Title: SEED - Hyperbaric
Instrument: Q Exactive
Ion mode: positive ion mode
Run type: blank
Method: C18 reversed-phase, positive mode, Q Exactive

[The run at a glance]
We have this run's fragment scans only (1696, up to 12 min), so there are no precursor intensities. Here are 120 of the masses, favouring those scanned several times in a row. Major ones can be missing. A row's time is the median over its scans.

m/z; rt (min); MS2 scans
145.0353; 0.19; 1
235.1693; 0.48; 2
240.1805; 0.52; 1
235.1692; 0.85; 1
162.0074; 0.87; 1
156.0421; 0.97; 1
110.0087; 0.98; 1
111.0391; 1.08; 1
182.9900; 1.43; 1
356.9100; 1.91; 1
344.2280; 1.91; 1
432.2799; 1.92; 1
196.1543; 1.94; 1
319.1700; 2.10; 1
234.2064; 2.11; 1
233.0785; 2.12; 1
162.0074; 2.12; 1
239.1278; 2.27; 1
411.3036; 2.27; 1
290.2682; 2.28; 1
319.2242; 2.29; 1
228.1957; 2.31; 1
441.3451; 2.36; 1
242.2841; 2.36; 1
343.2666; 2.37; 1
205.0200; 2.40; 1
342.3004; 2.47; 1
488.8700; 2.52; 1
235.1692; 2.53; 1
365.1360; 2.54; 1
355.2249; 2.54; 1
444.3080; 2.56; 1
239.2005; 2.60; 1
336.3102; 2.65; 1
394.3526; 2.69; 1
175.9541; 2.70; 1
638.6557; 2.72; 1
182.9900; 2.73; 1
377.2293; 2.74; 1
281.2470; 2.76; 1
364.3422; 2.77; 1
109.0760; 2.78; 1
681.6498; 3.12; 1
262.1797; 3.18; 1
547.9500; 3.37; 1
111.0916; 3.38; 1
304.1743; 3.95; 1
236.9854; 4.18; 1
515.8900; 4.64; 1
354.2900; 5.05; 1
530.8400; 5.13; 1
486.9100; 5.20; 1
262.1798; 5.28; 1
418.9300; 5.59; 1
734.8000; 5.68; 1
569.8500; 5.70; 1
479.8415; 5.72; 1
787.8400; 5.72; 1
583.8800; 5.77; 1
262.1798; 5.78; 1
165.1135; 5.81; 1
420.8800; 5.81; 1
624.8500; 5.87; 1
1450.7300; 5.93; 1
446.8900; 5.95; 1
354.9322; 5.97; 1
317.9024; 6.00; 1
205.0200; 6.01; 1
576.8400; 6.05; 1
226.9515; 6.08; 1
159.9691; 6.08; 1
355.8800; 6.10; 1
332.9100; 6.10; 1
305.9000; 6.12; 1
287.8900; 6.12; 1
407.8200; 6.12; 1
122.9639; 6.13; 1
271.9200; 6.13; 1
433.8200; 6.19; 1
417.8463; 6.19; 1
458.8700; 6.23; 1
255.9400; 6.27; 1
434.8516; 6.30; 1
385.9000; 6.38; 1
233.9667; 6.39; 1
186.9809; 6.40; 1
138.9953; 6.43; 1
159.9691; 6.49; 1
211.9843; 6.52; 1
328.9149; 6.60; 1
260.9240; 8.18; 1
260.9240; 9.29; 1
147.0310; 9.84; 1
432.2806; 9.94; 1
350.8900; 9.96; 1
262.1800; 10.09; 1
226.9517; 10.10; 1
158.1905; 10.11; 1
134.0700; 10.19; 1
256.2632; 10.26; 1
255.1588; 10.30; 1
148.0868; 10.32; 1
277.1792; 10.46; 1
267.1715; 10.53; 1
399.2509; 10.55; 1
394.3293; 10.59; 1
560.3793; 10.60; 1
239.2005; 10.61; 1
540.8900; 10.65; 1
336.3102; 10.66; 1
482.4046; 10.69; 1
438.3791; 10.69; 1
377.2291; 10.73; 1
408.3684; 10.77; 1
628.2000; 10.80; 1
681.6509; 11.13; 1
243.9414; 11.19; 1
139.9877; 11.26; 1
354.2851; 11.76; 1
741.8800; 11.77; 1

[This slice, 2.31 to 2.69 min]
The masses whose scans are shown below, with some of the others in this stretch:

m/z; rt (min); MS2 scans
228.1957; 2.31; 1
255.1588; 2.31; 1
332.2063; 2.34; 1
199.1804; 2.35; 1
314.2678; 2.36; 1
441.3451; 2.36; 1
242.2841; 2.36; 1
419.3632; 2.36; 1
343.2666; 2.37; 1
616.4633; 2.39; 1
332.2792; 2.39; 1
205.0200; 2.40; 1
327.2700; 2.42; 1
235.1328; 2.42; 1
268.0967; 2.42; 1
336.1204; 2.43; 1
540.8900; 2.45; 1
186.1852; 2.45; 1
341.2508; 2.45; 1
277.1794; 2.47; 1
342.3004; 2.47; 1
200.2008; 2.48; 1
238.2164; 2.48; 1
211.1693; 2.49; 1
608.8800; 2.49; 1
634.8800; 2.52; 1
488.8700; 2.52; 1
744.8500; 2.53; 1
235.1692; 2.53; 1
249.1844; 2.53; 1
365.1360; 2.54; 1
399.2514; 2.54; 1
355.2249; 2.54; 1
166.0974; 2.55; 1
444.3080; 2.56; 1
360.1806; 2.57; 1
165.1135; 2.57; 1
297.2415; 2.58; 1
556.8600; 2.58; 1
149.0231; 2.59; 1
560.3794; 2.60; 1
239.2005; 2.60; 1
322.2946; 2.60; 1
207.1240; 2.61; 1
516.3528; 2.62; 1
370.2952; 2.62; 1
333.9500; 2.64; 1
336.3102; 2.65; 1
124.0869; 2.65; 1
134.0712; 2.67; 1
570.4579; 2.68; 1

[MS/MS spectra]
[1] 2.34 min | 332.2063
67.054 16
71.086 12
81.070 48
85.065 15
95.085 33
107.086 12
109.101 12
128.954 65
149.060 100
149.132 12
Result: No confident match or formula.

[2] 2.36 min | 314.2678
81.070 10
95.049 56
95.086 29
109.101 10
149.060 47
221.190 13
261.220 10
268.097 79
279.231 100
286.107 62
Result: Neutral losses: H2O + NH3 to 279.231.

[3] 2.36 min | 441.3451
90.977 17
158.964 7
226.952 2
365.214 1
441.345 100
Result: Composition C26H46N2NaO2+; not identified further. This ion alone may not settle the call.

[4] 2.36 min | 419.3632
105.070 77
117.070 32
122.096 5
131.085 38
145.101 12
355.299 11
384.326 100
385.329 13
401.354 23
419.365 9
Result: Ion C26H47N2O2+, likely [M+H]+ of C26H46N2O2; structure open. Estimated probability 0.84.
Peak assignments: m/z 105.070 C8H9+; m/z 117.070 C9H9+; m/z 122.096 C8H12N+; m/z 131.085 C10H11+; m/z 145.101 C11H13+; m/z 355.299 C25H39O+; m/z 384.326 C26H42NO+ (loss of H2O + NH3); m/z 419.365 precursor

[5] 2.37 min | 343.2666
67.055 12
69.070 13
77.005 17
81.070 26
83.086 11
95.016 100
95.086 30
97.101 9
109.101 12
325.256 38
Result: Best ion formula, uncertain: C20H39O2S+. Estimated probability 0.62.
Ranked candidates for C20H38O2S [M+H]+: CCCCCC=CCC=CCCCCCCCCS(=O)CCO (in silico) (0.16); none of these (0.84)
Peak assignments: m/z 67.055 C5H7+; m/z 69.070 C5H9+; m/z 77.005 C2H5OS+; m/z 81.070 C6H9+; m/z 83.086 C6H11+; m/z 95.016 C2H7O2S+; m/z 95.086 C7H11+; m/z 97.101 C7H13+; m/z 109.101 C8H13+; m/z 325.256 C20H37OS+ (loss of H2O)

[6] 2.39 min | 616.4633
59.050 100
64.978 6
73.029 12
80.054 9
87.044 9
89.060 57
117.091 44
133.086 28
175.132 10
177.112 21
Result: Tentatively PPG (10), CC(O)COC(C)COC(C)COC(C)COC(C)COC(C)COC(C)COC(C)COC(C)COC(C)CO (C30H62O11, [M+NH4]+). Estimated probability 0.58. Class: Organooxygen compounds.
Ranked candidates for C30H62O11 [M+NH4]+: PPG (10), CC(O)COC(C)COC(C)COC(C)COC(C)COC(C)COC(C)COC(C)COC(C)COC(C)CO (0.58); none of these (0.42)
Peak assignments: m/z 59.050 C3H7O+; m/z 73.029 C3H5O2+; m/z 87.044 C4H7O2+; m/z 89.060 C4H9O2+; m/z 117.091 C6H13O2+; m/z 133.086 C6H13O3+; m/z 175.132 C9H19O3+; m/z 177.112 C8H17O4+

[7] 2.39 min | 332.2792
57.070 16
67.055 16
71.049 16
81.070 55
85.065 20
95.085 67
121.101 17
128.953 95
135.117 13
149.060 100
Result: Best ion formula, uncertain: C18H38NO4+. Estimated probability 0.75.
Peak assignments: m/z 57.070 C4H9+; m/z 67.055 C5H7+; m/z 71.049 C4H7O+; m/z 81.070 C6H9+; m/z 85.065 C5H9O+; m/z 95.085 C7H11+; m/z 121.101 C9H13+; m/z 135.117 C10H15+

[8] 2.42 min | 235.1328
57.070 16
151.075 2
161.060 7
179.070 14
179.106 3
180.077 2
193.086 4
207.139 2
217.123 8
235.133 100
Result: Composition C14H19O3+; not identified further. Estimated probability 1.00.
Peak assignments: m/z 57.070 C4H9+; m/z 151.075 C9H11O2+ (loss of C5H8O); m/z 161.060 C10H9O2+ (loss of C4H10O); m/z 179.070 C10H11O3+ (loss of C4H8); m/z 179.106 C11H15O2+ (loss of C3H4O); m/z 193.086 C11H13O3+ (loss of C3H6); m/z 207.139 C13H19O2+ (loss of CO); m/z 217.123 C14H17O2+ (loss of H2O); m/z 235.133 precursor

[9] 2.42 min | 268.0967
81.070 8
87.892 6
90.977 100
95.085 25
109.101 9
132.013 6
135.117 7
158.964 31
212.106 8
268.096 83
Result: Unassigned.

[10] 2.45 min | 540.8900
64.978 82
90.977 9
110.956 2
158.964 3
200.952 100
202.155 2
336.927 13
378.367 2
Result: Reads as inorganic or metal-containing ion. Estimated probability 0.80.

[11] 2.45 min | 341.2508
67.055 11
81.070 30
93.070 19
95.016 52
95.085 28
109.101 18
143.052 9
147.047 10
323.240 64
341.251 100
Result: Neutral losses: H2O to 323.240. Ranked ion formulas (unconfirmed): C20H37O2S+ 0.61. If C20H37O2S+: fragment formulas: 323.240 C20H35OS+, 147.047 C6H11O2S+, 143.052 C7H11OS+, 109.101 C8H13+, 95.085 C7H11+, 95.016 C2H7O2S+, 93.070 C7H9+, 81.070 C6H9+, 67.055 C5H7+.

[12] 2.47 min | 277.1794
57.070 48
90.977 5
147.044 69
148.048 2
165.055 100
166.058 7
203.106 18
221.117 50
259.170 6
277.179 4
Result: Composition C17H25O3+; not identified further. Estimated probability 1.00. Class: Cinnamic acids and derivatives.
Peak assignments: m/z 57.070 C4H9+; m/z 147.044 C9H7O2+; m/z 165.055 C9H9O3+; m/z 203.106 C13H15O2+ (loss of C4H10O); m/z 221.117 C13H17O3+ (loss of C4H8); m/z 277.179 precursor

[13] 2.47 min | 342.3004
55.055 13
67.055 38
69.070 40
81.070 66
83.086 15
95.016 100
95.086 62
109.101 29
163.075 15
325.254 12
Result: Composition C20H40NO3+; not identified further. Estimated probability 0.95.
Peak assignments: m/z 55.055 C4H7+; m/z 67.055 C5H7+; m/z 69.070 C5H9+; m/z 81.070 C6H9+; m/z 83.086 C6H11+; m/z 95.086 C7H11+; m/z 109.101 C8H13+

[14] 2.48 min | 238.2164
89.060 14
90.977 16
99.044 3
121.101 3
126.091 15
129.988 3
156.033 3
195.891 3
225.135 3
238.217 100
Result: No confident match or formula.

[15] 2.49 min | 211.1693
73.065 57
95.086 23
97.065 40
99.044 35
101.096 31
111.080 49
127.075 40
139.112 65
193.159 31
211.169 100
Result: Composition C13H23O2+; not identified further. Estimated probability 1.00.
Peak assignments: m/z 73.065 C4H9O+; m/z 95.086 C7H11+; m/z 97.065 C6H9O+; m/z 99.044 C5H7O2+; m/z 101.096 C6H13O+; m/z 111.080 C7H11O+; m/z 127.075 C7H11O2+ (loss of C6H12); m/z 139.112 C9H15O+ (loss of C4H8O); m/z 193.159 C13H21O+ (loss of H2O); m/z 211.169 precursor

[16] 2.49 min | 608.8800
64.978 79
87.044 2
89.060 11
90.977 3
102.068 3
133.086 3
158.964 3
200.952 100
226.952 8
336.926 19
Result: Reads as inorganic or metal-containing ion. Estimated probability 0.80.

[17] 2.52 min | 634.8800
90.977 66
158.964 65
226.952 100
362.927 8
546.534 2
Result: Reads as salt cluster ion. Estimated probability 0.80.

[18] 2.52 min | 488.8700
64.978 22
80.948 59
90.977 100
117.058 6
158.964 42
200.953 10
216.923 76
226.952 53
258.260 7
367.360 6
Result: Reads as inorganic or metal-containing ion. Estimated probability 0.80.

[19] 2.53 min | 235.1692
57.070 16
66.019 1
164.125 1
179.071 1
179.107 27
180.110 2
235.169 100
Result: Tentatively 3,5-Ditert-butyl-4-hydroxybenzaldehyde, CC(C)(C)c1cc(C=O)cc(C(C)(C)C)c1O or a related isomer (C15H22O2, [M+H]+). Estimated probability 0.56.
Ranked candidates for C15H22O2 [M+H]+: 3,5-Ditert-butyl-4-hydroxybenzaldehyde, CC(C)(C)c1cc(C=O)cc(C(C)(C)C)c1O (0.35); 3,5-Di-tert-butylsalicylaldehyde, CC(C)(C)c1cc(C=O)c(O)c(C(C)(C)C)c1 (0.19); 3,5-Di-tert-butylbenzoic acid, CC(C)(C)c1cc(C(=O)O)cc(C(C)(C)C)c1 (0.03); none of these (0.43)
Peak assignments: m/z 57.070 C4H9+; m/z 179.107 C11H15O2+ (loss of C4H8); m/z 235.169 precursor

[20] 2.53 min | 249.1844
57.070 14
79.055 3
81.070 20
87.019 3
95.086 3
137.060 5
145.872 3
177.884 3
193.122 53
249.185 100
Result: Likely 3',5'-Bis(tert-butyl)-4'-hydroxyacetophenone, CC(=O)c1cc(C(C)(C)C)c(O)c(C(C)(C)C)c1 (C16H24O2, [M+H]+). Estimated probability 0.73.
Ranked candidates for C16H24O2 [M+H]+: 3',5'-Bis(tert-butyl)-4'-hydroxyacetophenone, CC(=O)c1cc(C(C)(C)C)c(O)c(C(C)(C)C)c1 (0.73); 1-(3,5-ditert-butyl-2-hydroxyphenyl)ethanone, CC(=O)c1cc(C(C)(C)C)cc(C(C)(C)C)c1O (0.03); 7-tert-butyl-2,2,8-trimethyl-3,4-dihydrochromen-6-ol, Cc1c2c(cc(O)c1C(C)(C)C)CCC(C)(C)O2 (0.03); none of these (0.21)
Peak assignments: m/z 57.070 C4H9+ from *C(C)(C)C; m/z 79.055 C6H7+; m/z 81.070 C6H9+; m/z 95.086 C7H11+; m/z 137.060 C8H9O2+; m/z 193.122 C12H17O2+ from *c1cc(C(C)=O)cc(C(C)(C)C)c1O; m/z 249.185 precursor

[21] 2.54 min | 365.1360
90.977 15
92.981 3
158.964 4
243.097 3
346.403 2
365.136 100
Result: Best ion formula, uncertain: C20H22NaO5+. This ion alone may not settle the call.

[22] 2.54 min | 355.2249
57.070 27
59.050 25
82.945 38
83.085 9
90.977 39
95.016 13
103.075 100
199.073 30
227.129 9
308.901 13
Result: Unknown.

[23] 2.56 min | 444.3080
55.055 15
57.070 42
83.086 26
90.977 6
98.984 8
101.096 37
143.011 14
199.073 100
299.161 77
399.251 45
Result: Ion C20H47NO7P+, likely [M+NH4]+ of C20H43O7P; structure open. Estimated probability 0.88. Class: Organic phosphoric acids and derivatives.
Peak assignments: m/z 55.055 C4H7+; m/z 57.070 C4H9+; m/z 83.086 C6H11+; m/z 98.984 H4O4P+; m/z 101.096 C6H13O+; m/z 143.011 C2H8O5P+; m/z 199.073 C6H16O5P+; m/z 299.161 C12H28O6P+; m/z 399.251 C18H40O7P+ (loss of C2H7N)

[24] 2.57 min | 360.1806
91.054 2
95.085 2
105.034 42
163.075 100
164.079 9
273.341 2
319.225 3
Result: Tentatively Di(propylene glycol) dibenzoate, CC(COCC(C)OC(=O)c1ccccc1)OC(=O)c1ccccc1 (C20H22O5, [M+NH4]+). Estimated probability 0.63. Class: Benzene and substituted derivatives.
Ranked candidates for C20H22O5 [M+NH4]+: Di(propylene glycol) dibenzoate, CC(COCC(C)OC(=O)c1ccccc1)OC(=O)c1ccccc1 (0.63); 2-(2-benzoyloxypropoxy)propyl benzoate, CC(COC(=O)c1ccccc1)OCC(C)OC(=O)c1ccccc1 (0.14); 2-(1-benzoyloxypropan-2-yloxy)propyl benzoate, CC(COC(=O)c1ccccc1)OC(C)COC(=O)c1ccccc1 (0.06); 3-(3-benzoyloxypropoxy)propyl benzoate, O=C(OCCCOCCCOC(=O)c1ccccc1)c1ccccc1 (0.04); none of these (0.13)
Peak assignments: m/z 105.034 C7H5O+; m/z 163.075 C10H11O2+

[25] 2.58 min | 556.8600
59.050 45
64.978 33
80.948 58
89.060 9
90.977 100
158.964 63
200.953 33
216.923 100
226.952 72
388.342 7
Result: Reads as inorganic or metal-containing ion. Estimated probability 0.80.

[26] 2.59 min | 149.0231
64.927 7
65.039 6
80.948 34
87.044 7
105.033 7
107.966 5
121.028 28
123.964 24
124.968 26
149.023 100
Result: Best ion formula, uncertain: C8H5O3+.

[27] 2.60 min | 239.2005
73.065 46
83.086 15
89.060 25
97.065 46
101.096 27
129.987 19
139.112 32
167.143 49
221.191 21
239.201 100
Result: Composition C15H27O2+; not identified further. Estimated probability 1.00.
Peak assignments: m/z 73.065 C4H9O+; m/z 83.086 C6H11+; m/z 97.065 C6H9O+; m/z 101.096 C6H13O+; m/z 139.112 C9H15O+; m/z 167.143 C11H19O+ (loss of C4H8O); m/z 221.191 C15H25O+ (loss of H2O); m/z 239.201 precursor

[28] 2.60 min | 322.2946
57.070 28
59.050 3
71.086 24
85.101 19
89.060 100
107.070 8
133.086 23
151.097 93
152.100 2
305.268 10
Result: [M+NH4]+ of C17H36O4; probably 2-[2-(2-undecoxyethoxy)ethoxy]ethanol, CCCCCCCCCCCOCCOCCOCCO or a near isomer. Estimated probability 0.72. Class: Organooxygen compounds.
Peak assignments: m/z 57.070 C4H9+; m/z 71.086 C5H11+; m/z 85.101 C6H13+; m/z 107.070 C4H11O3+; m/z 151.097 C6H15O4+; m/z 305.268 C17H37O4+ (loss of NH3)

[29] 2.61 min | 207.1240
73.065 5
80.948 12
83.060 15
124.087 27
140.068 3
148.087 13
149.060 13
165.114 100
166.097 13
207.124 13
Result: Ion C10H15N4O+, likely [M+H]+ of C10H14N4O; structure open. Estimated probability 0.79.
Peak assignments: m/z 73.065 C4H9O+; m/z 83.060 C4H7N2+; m/z 124.087 C6H10N3+ (loss of C4H5NO); m/z 148.087 C8H10N3+ (loss of C2H5NO); m/z 165.114 C8H13N4+ (loss of C2H2O); m/z 166.097 C8H12N3O+ (loss of C2H3N); m/z 207.124 precursor

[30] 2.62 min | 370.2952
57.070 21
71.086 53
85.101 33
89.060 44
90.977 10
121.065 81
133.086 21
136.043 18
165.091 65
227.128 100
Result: Ion C21H40NO4+, likely [M+NH4]+ of C21H36O4; structure open. Estimated probability 0.98. Class: Phenol ethers.
Peak assignments: m/z 57.070 C4H9+; m/z 71.086 C5H11+; m/z 85.101 C6H13+; m/z 121.065 C8H9O+; m/z 165.091 C10H13O2+; m/z 227.128 C12H19O4+

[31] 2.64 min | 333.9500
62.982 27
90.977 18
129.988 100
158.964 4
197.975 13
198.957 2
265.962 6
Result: Reads as inorganic or metal-containing ion. Estimated probability 0.80.

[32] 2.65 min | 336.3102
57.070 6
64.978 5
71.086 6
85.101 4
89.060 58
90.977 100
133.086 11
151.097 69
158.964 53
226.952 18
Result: Composition C18H42NO4+; not identified further. Some main peaks are unassigned, so the spectrum may be mixed.

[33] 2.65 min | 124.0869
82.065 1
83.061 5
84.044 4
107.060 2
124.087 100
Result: Composition C6H10N3+; not identified further. Estimated probability 1.00. Class: Diazines.
Peak assignments: m/z 82.065 C5H8N+ (loss of CH2N2); m/z 83.061 C4H7N2+ (loss of C2H3N); m/z 107.060 C6H7N2+ (loss of NH3); m/z 124.087 precursor

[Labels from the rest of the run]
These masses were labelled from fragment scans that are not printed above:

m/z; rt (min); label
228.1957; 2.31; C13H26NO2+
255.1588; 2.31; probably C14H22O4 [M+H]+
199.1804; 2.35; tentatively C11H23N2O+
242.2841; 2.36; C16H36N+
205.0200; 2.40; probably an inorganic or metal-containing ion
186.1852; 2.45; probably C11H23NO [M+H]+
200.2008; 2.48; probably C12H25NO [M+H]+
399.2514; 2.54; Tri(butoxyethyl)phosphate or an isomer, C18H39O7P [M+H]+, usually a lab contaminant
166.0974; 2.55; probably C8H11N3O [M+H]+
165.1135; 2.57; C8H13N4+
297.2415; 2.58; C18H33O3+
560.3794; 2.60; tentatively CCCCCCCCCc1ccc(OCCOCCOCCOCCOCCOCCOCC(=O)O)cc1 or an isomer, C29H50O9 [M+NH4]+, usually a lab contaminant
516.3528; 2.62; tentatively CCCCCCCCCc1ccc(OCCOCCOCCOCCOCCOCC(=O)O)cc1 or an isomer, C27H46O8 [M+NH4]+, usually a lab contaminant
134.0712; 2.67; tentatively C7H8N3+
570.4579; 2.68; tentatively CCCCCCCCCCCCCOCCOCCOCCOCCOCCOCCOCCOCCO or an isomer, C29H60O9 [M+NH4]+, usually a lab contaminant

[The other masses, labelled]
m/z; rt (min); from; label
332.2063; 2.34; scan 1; unassigned
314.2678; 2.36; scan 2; unassigned
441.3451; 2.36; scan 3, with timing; probably [M+Na]+ of the molecule that gives 419.3632 (C26H46N2O2)
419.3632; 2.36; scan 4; probably C26H46N2O2 [M+H]+
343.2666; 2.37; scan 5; tentatively C20H39O2S+
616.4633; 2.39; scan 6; tentatively PPG (10), C30H62O11 [M+NH4]+, usually a lab contaminant
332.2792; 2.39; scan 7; tentatively C18H38NO4+
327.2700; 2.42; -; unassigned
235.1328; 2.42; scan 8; C14H19O3+
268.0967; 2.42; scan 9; unassigned
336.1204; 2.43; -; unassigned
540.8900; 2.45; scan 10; probably an inorganic or metal-containing ion
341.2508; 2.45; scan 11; unassigned
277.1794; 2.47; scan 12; C17H25O3+
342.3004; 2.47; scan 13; C20H40NO3+
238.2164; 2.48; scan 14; unassigned
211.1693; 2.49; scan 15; C13H23O2+
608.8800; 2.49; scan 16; probably an inorganic or metal-containing ion
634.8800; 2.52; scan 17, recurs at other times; probably a salt cluster ion (perhaps background, or a peak's tail)
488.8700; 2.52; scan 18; probably an inorganic or metal-containing ion
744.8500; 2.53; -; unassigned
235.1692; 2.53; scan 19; tentatively 3,5-Ditert-butyl-4-hydroxybenzaldehyde or an isomer, C15H22O2 [M+H]+, usually a lab contaminant
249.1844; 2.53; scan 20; likely 3',5'-Bis(tert-butyl)-4'-hydroxyacetophenone, C16H24O2 [M+H]+, usually a lab contaminant
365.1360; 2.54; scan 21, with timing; probably [M+Na]+ of the molecule that gives 360.1806 (tentatively Di(propylene glycol) dibenzoate), usually a lab contaminant
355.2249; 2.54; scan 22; unassigned
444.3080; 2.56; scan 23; probably C20H43O7P [M+NH4]+
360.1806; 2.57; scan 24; tentatively Di(propylene glycol) dibenzoate, C20H22O5 [M+NH4]+, usually a lab contaminant
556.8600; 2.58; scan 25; probably an inorganic or metal-containing ion
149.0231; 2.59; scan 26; tentatively C8H5O3+
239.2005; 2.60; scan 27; C15H27O2+
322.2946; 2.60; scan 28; likely 2-[2-(2-undecoxyethoxy)ethoxy]ethanol or an isomer, C17H36O4 [M+NH4]+, usually a lab contaminant
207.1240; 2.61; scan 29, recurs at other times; probably C10H14N4O [M+H]+ (perhaps background, or a peak's tail)
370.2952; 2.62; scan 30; probably C21H36O4 [M+NH4]+
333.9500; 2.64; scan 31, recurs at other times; probably an inorganic or metal-containing ion (perhaps background, or a peak's tail)
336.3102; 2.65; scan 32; probably C18H42NO4+ (the spectrum may be mixed)
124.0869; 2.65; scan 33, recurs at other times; C6H10N3+ (perhaps background, or a peak's tail)

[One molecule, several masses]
- At 2.36 min, 2 masses probably come from one molecule, C26H46N2O2: 419.3632 [M+H]+ and 441.3451 [M+Na]+.
- At 2.57 min, 2 masses probably come from one molecule, tentatively Di(propylene glycol) dibenzoate (C20H22O5), usually a lab contaminant: 360.1806 [M+NH4]+ and 365.1360 [M+Na]+.